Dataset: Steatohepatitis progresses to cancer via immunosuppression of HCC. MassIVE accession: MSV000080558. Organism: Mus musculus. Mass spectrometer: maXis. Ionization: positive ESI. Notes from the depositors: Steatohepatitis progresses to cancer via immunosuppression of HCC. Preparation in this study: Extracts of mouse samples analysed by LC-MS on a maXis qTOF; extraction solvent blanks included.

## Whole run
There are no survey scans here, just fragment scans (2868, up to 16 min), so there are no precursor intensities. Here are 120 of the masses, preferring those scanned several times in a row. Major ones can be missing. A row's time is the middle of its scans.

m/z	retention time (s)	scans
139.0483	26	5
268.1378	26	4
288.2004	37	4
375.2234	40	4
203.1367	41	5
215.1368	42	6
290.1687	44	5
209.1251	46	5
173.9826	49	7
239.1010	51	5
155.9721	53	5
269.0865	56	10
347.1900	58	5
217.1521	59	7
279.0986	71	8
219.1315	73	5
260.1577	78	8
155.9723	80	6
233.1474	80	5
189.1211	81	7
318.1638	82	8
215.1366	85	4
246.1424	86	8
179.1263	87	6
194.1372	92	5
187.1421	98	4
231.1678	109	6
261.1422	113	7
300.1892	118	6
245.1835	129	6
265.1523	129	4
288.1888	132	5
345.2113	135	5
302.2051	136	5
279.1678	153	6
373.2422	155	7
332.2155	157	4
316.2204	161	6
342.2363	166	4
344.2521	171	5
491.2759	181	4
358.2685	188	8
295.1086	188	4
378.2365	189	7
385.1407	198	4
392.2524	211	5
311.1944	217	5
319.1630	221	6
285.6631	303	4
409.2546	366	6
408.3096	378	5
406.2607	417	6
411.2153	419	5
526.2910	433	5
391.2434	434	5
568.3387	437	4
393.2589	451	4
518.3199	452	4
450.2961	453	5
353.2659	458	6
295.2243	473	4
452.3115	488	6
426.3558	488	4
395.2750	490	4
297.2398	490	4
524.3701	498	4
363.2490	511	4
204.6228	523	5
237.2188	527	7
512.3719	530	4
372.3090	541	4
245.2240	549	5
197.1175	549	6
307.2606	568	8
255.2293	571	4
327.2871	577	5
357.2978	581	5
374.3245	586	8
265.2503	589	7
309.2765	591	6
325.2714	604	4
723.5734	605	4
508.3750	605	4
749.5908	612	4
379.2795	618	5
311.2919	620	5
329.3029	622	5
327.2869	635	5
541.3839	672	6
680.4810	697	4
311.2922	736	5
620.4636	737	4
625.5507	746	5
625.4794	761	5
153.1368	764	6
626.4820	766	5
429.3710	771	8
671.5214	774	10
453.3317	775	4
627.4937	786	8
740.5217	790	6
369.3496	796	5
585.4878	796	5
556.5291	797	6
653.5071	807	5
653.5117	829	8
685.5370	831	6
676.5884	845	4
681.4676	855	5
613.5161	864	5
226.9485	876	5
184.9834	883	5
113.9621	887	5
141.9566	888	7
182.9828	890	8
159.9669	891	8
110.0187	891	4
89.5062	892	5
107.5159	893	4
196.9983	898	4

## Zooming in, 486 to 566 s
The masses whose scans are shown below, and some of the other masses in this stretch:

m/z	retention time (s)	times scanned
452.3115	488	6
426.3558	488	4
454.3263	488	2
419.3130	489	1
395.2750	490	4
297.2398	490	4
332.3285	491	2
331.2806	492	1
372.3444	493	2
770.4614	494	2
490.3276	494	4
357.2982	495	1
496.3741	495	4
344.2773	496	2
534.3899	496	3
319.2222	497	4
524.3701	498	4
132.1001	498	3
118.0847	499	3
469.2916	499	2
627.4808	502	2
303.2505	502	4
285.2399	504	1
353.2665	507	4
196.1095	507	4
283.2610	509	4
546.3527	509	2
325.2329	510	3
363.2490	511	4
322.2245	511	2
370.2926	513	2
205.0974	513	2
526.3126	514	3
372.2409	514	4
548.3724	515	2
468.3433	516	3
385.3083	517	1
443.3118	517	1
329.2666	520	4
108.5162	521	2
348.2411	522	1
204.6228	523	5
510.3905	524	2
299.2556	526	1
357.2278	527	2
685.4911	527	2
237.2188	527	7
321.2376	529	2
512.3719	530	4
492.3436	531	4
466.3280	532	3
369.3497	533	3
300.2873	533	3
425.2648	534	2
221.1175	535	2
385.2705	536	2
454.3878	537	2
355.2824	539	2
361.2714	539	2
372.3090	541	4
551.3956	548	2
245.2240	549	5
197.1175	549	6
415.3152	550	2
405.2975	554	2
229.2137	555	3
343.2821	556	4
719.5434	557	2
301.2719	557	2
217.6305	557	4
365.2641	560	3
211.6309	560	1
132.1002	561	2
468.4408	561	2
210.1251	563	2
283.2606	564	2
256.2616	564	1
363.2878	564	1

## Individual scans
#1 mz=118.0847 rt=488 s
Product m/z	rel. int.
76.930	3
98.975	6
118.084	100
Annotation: Tentative composition C5H12NO2+. This scan alone may not settle the call.

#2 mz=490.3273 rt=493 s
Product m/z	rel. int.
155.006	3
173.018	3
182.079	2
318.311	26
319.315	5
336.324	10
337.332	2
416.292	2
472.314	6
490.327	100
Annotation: A weak lead: LPE O-20:3, C25H48NO6P, [M+H]+. This scan alone may not settle the call.
Fragment ions: 490.327 precursor | 472.314 C25H47NO5P+ (loss of H2O) | 416.292 C22H43NO4P+ (loss of C3H6O2) | 336.324 C22H42NO+ | 318.311 C22H40N+ | 182.079 C9H12NO3+ | 173.018 C3H10O6P+

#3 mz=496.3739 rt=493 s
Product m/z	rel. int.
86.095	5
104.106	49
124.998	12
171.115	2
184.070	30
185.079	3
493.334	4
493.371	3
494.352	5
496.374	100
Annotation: Likely the lipid LPC O-17:0 (C25H54NO6P, [M+H]+).
Fragment ions: 496.374 precursor | 184.070 C5H15NO4P+ | 171.115 C13H15+ | 124.998 C2H6O4P+ | 104.106 C5H14NO+ | 86.095 C5H12N+

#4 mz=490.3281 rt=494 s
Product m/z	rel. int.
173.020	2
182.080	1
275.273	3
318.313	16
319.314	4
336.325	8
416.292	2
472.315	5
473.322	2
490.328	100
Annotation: A weak lead: LPE O-20:3, C25H48NO6P, [M+H]+. This scan alone may not settle the call.
Fragment ions: 490.328 precursor | 472.315 C25H47NO5P+ (loss of H2O) | 416.292 C22H43NO4P+ (loss of C3H6O2) | 336.325 C22H42NO+ | 318.313 C22H40N+ | 275.273 C20H35+ | 182.080 C9H12NO3+ | 173.020 C3H10O6P+

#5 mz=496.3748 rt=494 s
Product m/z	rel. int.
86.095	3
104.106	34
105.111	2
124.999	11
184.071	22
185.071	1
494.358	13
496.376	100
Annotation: Likely the lipid LPC O-17:0 (C25H54NO6P, [M+H]+).
Fragment ions: 496.376 precursor | 184.071 C5H15NO4P+ | 124.999 C2H6O4P+ | 104.106 C5H14NO+ | 86.095 C5H12N+

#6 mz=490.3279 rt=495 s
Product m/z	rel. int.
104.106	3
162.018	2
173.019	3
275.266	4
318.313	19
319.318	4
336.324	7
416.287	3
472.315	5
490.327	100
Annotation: A weak lead: LPE O-20:3, C25H48NO6P, [M+H]+.
Fragment ions: 490.327 precursor | 472.315 C25H47NO5P+ (loss of H2O) | 416.287 C22H43NO4P+ (loss of C3H6O2) | 336.324 C22H42NO+ | 318.313 C22H40N+ | 173.019 C3H10O6P+ | 104.106 C5H14NO+

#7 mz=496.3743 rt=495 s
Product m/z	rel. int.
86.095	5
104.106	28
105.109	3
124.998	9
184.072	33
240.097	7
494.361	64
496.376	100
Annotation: Composition C25H55NO6P+; not identified further. Class: Glycerophospholipids.
Fragment ions: 496.376 precursor | 240.097 C8H19NO5P+ | 184.072 C5H15NO4P+ | 124.998 C2H6O4P+ | 104.106 C5H14NO+ | 86.095 C5H12N+

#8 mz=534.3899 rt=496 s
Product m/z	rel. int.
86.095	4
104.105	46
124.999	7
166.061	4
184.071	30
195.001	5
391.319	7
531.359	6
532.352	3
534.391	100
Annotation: Likely the lipid LPC O-20:2 (C28H56NO6P, [M+H]+).
Fragment ions: 534.391 precursor | 391.319 C25H43O3+ | 184.071 C5H15NO4P+ | 166.061 C5H13NO3P+ | 124.999 C2H6O4P+ | 104.105 C5H14NO+ | 86.095 C5H12N+

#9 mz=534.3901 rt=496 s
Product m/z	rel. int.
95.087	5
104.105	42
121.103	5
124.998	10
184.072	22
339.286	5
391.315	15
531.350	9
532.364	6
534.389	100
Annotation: A weak lead: LPC O-20:2, C28H56NO6P, [M+H]+.
Fragment ions: 534.389 precursor | 391.315 C25H43O3+ | 339.286 C21H39O3+ | 124.998 C2H6O4P+ | 104.105 C5H14NO+

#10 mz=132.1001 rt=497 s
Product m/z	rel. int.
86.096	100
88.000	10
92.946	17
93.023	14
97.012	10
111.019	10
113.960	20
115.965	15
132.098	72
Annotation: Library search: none. Formula candidates: C6H14NO2+, score 0.10. Losses from the precursor: CH2O2 to 86.096. Small ions: 86.096 C5H12N+. Commonly read as 86.096 (leucine or isoleucine immonium), though other structures fit.

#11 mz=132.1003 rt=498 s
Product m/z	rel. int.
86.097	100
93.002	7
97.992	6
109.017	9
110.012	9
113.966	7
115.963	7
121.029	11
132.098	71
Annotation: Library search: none. Formula candidates: C6H14NO2+, score 0.44. Small ions: 86.097 C5H12N+. Commonly read as 86.097 (leucine or isoleucine immonium), though other structures fit.

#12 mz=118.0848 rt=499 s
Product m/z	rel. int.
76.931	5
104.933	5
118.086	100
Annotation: Composition C5H12NO2+; not identified further. This scan alone may not settle the call.

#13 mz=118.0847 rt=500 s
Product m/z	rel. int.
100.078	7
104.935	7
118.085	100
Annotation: Composition C5H12NO2+; not identified further. This scan alone may not settle the call.

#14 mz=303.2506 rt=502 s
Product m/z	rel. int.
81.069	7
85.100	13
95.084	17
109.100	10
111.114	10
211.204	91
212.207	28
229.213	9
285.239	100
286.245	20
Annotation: Composition C17H35O4+; not identified further. Class: Glycerolipids.
Fragment ions: 285.239 C17H33O3+ (loss of H2O) | 229.213 C14H29O2+ (loss of C3H6O2) | 211.204 C14H27O+ (loss of C3H8O3) | 109.100 C8H13+ | 95.084 C7H11+ | 85.100 C6H13+ | 81.069 C6H9+

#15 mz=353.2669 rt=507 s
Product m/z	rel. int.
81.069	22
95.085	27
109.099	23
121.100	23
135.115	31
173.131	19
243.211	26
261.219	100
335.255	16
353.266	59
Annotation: Ion C21H37O4+, likely [M+H]+ of C21H36O4; structure open.
Fragment ions: 353.266 precursor | 335.255 C21H35O3+ (loss of H2O) | 261.219 C18H29O+ (loss of C3H8O3) | 243.211 C18H27+ | 173.131 C13H17+ | 135.115 C10H15+ | 121.100 C9H13+ | 109.099 C8H13+ | 95.085 C7H11+ | 81.069 C6H9+

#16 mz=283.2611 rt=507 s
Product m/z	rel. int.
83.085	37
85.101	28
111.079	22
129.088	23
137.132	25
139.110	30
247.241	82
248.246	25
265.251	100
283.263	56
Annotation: Composition C18H35O2+; not identified further.
Fragment ions: 283.263 precursor | 265.251 C18H33O+ (loss of H2O) | 247.241 C18H31+ (loss of 2 H2O) | 139.110 C9H15O+ | 137.132 C10H17+ | 129.088 C7H13O2+ | 111.079 C7H11O+ | 85.101 C6H13+ | 83.085 C6H11+

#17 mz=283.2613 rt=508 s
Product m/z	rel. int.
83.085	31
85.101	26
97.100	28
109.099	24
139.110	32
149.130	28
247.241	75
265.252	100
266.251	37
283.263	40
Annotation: Composition C18H35O2+; not identified further.
Fragment ions: 283.263 precursor | 265.252 C18H33O+ (loss of H2O) | 247.241 C18H31+ (loss of 2 H2O) | 149.130 C11H17+ | 139.110 C9H15O+ | 109.099 C8H13+ | 97.100 C7H13+ | 85.101 C6H13+ | 83.085 C6H11+

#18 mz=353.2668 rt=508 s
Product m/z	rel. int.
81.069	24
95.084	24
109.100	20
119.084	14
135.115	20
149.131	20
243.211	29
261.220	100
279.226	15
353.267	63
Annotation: Ion C21H37O4+, likely [M+H]+ of C21H36O4; structure open.
Fragment ions: 353.267 precursor | 261.220 C18H29O+ (loss of C3H8O3) | 243.211 C18H27+ | 149.131 C11H17+ | 135.115 C10H15+ | 119.084 C9H11+ | 109.100 C8H13+ | 95.084 C7H11+ | 81.069 C6H9+

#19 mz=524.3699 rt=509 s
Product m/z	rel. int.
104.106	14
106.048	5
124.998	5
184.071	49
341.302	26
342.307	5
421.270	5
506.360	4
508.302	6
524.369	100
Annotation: [M+H]+ of LPC 18:0, C26H54NO7P (rule-based lipid annotation).
Fragment ions: 524.369 precursor | 506.360 C26H53NO6P+ (loss of H2O) | 341.302 C21H41O3+ | 184.071 C5H15NO4P+ | 124.998 C2H6O4P+ | 106.048 C3H8NO3+ | 104.106 C5H14NO+

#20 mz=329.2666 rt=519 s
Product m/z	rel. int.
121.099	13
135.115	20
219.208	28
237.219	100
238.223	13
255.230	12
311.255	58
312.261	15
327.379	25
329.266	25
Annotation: Composition C19H37O4+; not identified further.
Fragment ions: 329.266 precursor | 311.255 C19H35O3+ (loss of H2O) | 255.230 C16H31O2+ (loss of C3H6O2) | 237.219 C16H29O+ (loss of C3H8O3) | 219.208 C16H27+ | 135.115 C10H15+ | 121.099 C9H13+

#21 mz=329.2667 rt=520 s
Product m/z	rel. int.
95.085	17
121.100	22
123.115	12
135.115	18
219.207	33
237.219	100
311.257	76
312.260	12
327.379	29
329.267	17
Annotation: Composition C19H37O4+; not identified further.
Fragment ions: 329.267 precursor | 311.257 C19H35O3+ (loss of H2O) | 237.219 C16H29O+ (loss of C3H8O3) | 219.207 C16H27+ | 135.115 C10H15+ | 123.115 C9H15+ | 121.100 C9H13+ | 95.085 C7H11+

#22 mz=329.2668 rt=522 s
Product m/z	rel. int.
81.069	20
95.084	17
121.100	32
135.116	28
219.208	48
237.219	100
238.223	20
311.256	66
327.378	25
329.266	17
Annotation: Composition C19H37O4+; not identified further.
Fragment ions: 329.266 precursor | 311.256 C19H35O3+ (loss of H2O) | 237.219 C16H29O+ (loss of C3H8O3) | 219.208 C16H27+ | 135.116 C10H15+ | 121.100 C9H13+ | 95.084 C7H11+ | 81.069 C6H9+

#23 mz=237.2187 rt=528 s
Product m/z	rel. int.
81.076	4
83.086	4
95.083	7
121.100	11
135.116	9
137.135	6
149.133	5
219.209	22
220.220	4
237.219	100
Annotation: Composition C16H29O+; not identified further.
Fragment ions: 237.219 precursor | 219.209 C16H27+ (loss of H2O) | 135.116 C10H15+ | 121.100 C9H13+ | 95.083 C7H11+

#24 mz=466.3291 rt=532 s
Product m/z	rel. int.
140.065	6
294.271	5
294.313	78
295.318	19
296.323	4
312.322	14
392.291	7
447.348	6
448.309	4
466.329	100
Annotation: Ion C23H49NO6P+, likely [M+H]+ of C23H48NO6P; structure open. Class: Glycerophospholipids.
Fragment ions: 466.329 precursor | 392.291 C20H43NO4P+ (loss of C3H6O2) | 312.322 C20H42NO+ | 294.313 C20H40N+
Candidates for C23H48NO6P [M+H]+, with the chance of each: CCCCCCCCC=CCCCCCCCCNCCOP(=O)(O)OCC(O)CO (in silico): 0.09 | other: 0.91

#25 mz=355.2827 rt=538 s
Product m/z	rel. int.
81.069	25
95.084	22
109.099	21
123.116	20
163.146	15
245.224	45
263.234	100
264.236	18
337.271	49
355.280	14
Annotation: Lipid MG 18:2 (C21H38O4, [M+H]+), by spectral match. Class: monoacylglycerol.
Fragment ions: 355.280 precursor | 337.271 C21H37O3+ (loss of H2O) | 263.234 C18H31O+ (loss of C3H8O3) | 245.224 C18H29+ | 163.146 C12H19+ | 123.116 C9H15+ | 109.099 C8H13+ | 95.084 C7H11+ | 81.069 C6H9+

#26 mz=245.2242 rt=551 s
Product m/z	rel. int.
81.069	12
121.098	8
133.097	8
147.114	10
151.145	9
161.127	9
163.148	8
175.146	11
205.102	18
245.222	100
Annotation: Tentative composition C18H29+.

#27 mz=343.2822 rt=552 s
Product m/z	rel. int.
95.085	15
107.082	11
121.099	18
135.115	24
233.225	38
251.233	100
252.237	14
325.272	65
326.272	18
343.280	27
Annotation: Lipid MG 17:1 (C20H38O4, [M+H]+); chains and positions are not fixed.
Fragment ions: 343.280 precursor | 325.272 C20H37O3+ (loss of H2O) | 251.233 C17H31O+ (loss of C3H8O3) | 233.225 C17H29+ | 135.115 C10H15+ | 121.099 C9H13+ | 95.085 C7H11+

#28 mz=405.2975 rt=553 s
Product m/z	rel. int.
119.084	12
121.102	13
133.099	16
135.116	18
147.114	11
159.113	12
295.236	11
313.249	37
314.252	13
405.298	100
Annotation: Likely the lipid MG 22:5 (C25H40O4, [M+H]+). This scan alone may not settle the call.
Fragment ions: 405.298 precursor | 313.249 C22H33O+ (loss of C3H8O3) | 295.236 C22H31+ | 147.114 C11H15+ | 135.116 C10H15+ | 133.099 C10H13+ | 121.102 C9H13+ | 119.084 C9H11+

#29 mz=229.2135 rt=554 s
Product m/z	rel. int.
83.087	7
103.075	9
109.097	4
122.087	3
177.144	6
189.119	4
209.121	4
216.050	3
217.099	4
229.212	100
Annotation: Tentative composition C14H29O2+. This scan alone may not settle the call.

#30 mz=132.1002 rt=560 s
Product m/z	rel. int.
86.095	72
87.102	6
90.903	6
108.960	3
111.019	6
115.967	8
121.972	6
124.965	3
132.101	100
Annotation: [M+H]+ of C6H13NO2; a weak lead is Leucine, CC(C)CC(N)C(=O)O or something close to it. Class: Carboxylic acids and derivatives. This scan alone may not settle the call.
Fragment ions: 132.101 precursor | 86.095 C5H12N+ (loss of CH2O2)

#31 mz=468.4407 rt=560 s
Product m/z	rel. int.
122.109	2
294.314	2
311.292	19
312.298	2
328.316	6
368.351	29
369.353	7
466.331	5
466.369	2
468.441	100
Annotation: Tentative composition C29H58NO3+. This scan alone may not settle the call.
Fragment ions: 468.441 precursor | 368.351 C23H46NO2+ | 328.316 C20H42NO2+ | 311.292 C20H39O2+ | 294.314 C20H40N+
Candidates for C29H57NO3 [M+H]+, with the chance of each: CCCCCCCCCCCCCCCCCC(=O)OCCN1C(C)(C)CC(O)CC1(C)C: 0.08 | CCCCCCCCCCCCCCCCCCOC(=O)CN1C(C)(C)CC(O)CC1(C)C: 0.04 | other: 0.88

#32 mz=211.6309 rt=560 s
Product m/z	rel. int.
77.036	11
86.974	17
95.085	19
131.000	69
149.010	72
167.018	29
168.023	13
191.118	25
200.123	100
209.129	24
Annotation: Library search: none. No formula scored well.

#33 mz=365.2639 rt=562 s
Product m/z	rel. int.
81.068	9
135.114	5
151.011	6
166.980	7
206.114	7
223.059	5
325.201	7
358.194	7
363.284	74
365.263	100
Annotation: Appears at about the same time as scan 27, and together they fit one molecule, C20H38O4, as [M+H]+ there and [M+Na]+ here. So this ion is probably C20H38NaO4+.

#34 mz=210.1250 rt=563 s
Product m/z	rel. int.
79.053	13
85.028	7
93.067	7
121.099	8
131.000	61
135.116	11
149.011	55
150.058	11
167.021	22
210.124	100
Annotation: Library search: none. No formula scored well. Small ions: 135.116 C10H15+, 85.028 C4H5O2+.

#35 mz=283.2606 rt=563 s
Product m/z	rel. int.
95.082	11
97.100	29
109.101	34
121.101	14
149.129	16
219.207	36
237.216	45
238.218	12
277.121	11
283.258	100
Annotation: Composition C18H35O2+; not identified further.

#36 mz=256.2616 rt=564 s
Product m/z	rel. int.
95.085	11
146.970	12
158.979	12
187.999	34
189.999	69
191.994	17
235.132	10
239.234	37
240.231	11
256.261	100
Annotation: Tentative composition C16H34NO+. This scan alone may not settle the call. Much of the strong signal is not assigned to this ion.

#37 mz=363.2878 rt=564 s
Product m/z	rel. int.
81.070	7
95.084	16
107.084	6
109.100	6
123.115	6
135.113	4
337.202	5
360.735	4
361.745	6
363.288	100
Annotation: Tentative composition C23H39O3+.

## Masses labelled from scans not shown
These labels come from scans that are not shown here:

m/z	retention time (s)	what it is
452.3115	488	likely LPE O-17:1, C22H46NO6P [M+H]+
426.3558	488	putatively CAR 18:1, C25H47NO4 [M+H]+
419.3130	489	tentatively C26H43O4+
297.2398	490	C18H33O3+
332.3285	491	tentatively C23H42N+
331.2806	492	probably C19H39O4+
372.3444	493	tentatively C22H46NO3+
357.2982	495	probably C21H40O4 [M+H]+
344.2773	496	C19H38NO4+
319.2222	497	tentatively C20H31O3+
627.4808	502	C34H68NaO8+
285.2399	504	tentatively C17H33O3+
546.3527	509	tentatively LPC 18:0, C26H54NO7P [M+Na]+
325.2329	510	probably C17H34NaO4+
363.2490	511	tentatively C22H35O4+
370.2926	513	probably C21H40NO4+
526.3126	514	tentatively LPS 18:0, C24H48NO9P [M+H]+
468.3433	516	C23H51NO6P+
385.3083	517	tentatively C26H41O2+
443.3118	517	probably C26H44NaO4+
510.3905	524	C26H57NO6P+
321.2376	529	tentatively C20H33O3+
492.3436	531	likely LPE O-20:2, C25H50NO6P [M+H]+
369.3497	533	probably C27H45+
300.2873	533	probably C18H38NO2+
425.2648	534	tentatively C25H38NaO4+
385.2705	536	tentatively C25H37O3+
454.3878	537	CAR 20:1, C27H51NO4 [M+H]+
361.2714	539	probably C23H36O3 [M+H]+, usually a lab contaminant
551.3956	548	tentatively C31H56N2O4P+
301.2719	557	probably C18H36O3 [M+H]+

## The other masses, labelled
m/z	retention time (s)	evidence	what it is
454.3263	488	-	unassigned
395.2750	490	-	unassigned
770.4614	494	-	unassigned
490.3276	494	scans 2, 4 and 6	tentatively LPE O-20:3, C25H48NO6P [M+H]+
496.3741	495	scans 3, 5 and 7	likely LPC O-17:0, C25H54NO6P [M+H]+
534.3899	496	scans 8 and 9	likely LPC O-20:2, C28H56NO6P [M+H]+
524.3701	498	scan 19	LPC 18:0, C26H54NO7P [M+H]+
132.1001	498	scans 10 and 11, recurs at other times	unassigned (perhaps background, or a peak's tail)
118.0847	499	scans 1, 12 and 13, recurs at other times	tentatively C5H12NO2+ (perhaps background, or a peak's tail)
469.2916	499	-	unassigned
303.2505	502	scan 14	C17H35O4+
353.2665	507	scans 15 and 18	probably C21H36O4 [M+H]+
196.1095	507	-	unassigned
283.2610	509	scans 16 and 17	C18H35O2+
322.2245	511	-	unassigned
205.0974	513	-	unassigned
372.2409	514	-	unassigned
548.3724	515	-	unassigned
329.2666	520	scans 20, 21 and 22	C19H37O4+
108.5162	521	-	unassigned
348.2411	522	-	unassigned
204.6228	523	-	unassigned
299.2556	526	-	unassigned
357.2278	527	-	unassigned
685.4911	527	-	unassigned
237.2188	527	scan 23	C16H29O+
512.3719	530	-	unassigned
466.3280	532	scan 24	probably C23H48NO6P [M+H]+
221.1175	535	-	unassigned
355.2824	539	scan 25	putatively MG 18:2, C21H38O4 [M+H]+
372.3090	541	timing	probably [M+NH4]+ of the molecule that gives 355.2824 (putatively MG 18:2)
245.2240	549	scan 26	tentatively C18H29+
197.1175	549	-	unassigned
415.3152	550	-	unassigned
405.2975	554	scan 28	likely MG 22:5, C25H40O4 [M+H]+
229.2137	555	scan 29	tentatively C14H29O2+
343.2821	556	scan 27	MG 17:1, C20H38O4 [M+H]+
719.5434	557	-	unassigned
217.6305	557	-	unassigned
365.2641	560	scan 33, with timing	probably [M+Na]+ of the molecule that gives 343.2821 (MG 17:1)
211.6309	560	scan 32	unassigned
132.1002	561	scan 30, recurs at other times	tentatively Leucine or an isomer, C6H13NO2 [M+H]+ (perhaps background, or a peak's tail)
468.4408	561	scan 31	tentatively C29H58NO3+
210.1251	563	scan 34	unassigned
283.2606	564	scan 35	probably C18H35O2+
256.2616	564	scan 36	tentatively C16H34NO+ (the spectrum may be mixed)
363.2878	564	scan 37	tentatively C23H39O3+

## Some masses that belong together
- At 539 s, 2 masses probably come from one molecule, putatively MG 18:2 (C21H38O4): 355.2824 [M+H]+ and 372.3090 [M+NH4]+.
- At 556 s, 2 masses probably come from one molecule, MG 17:1 (C20H38O4): 343.2821 [M+H]+ and 365.2641 [M+Na]+.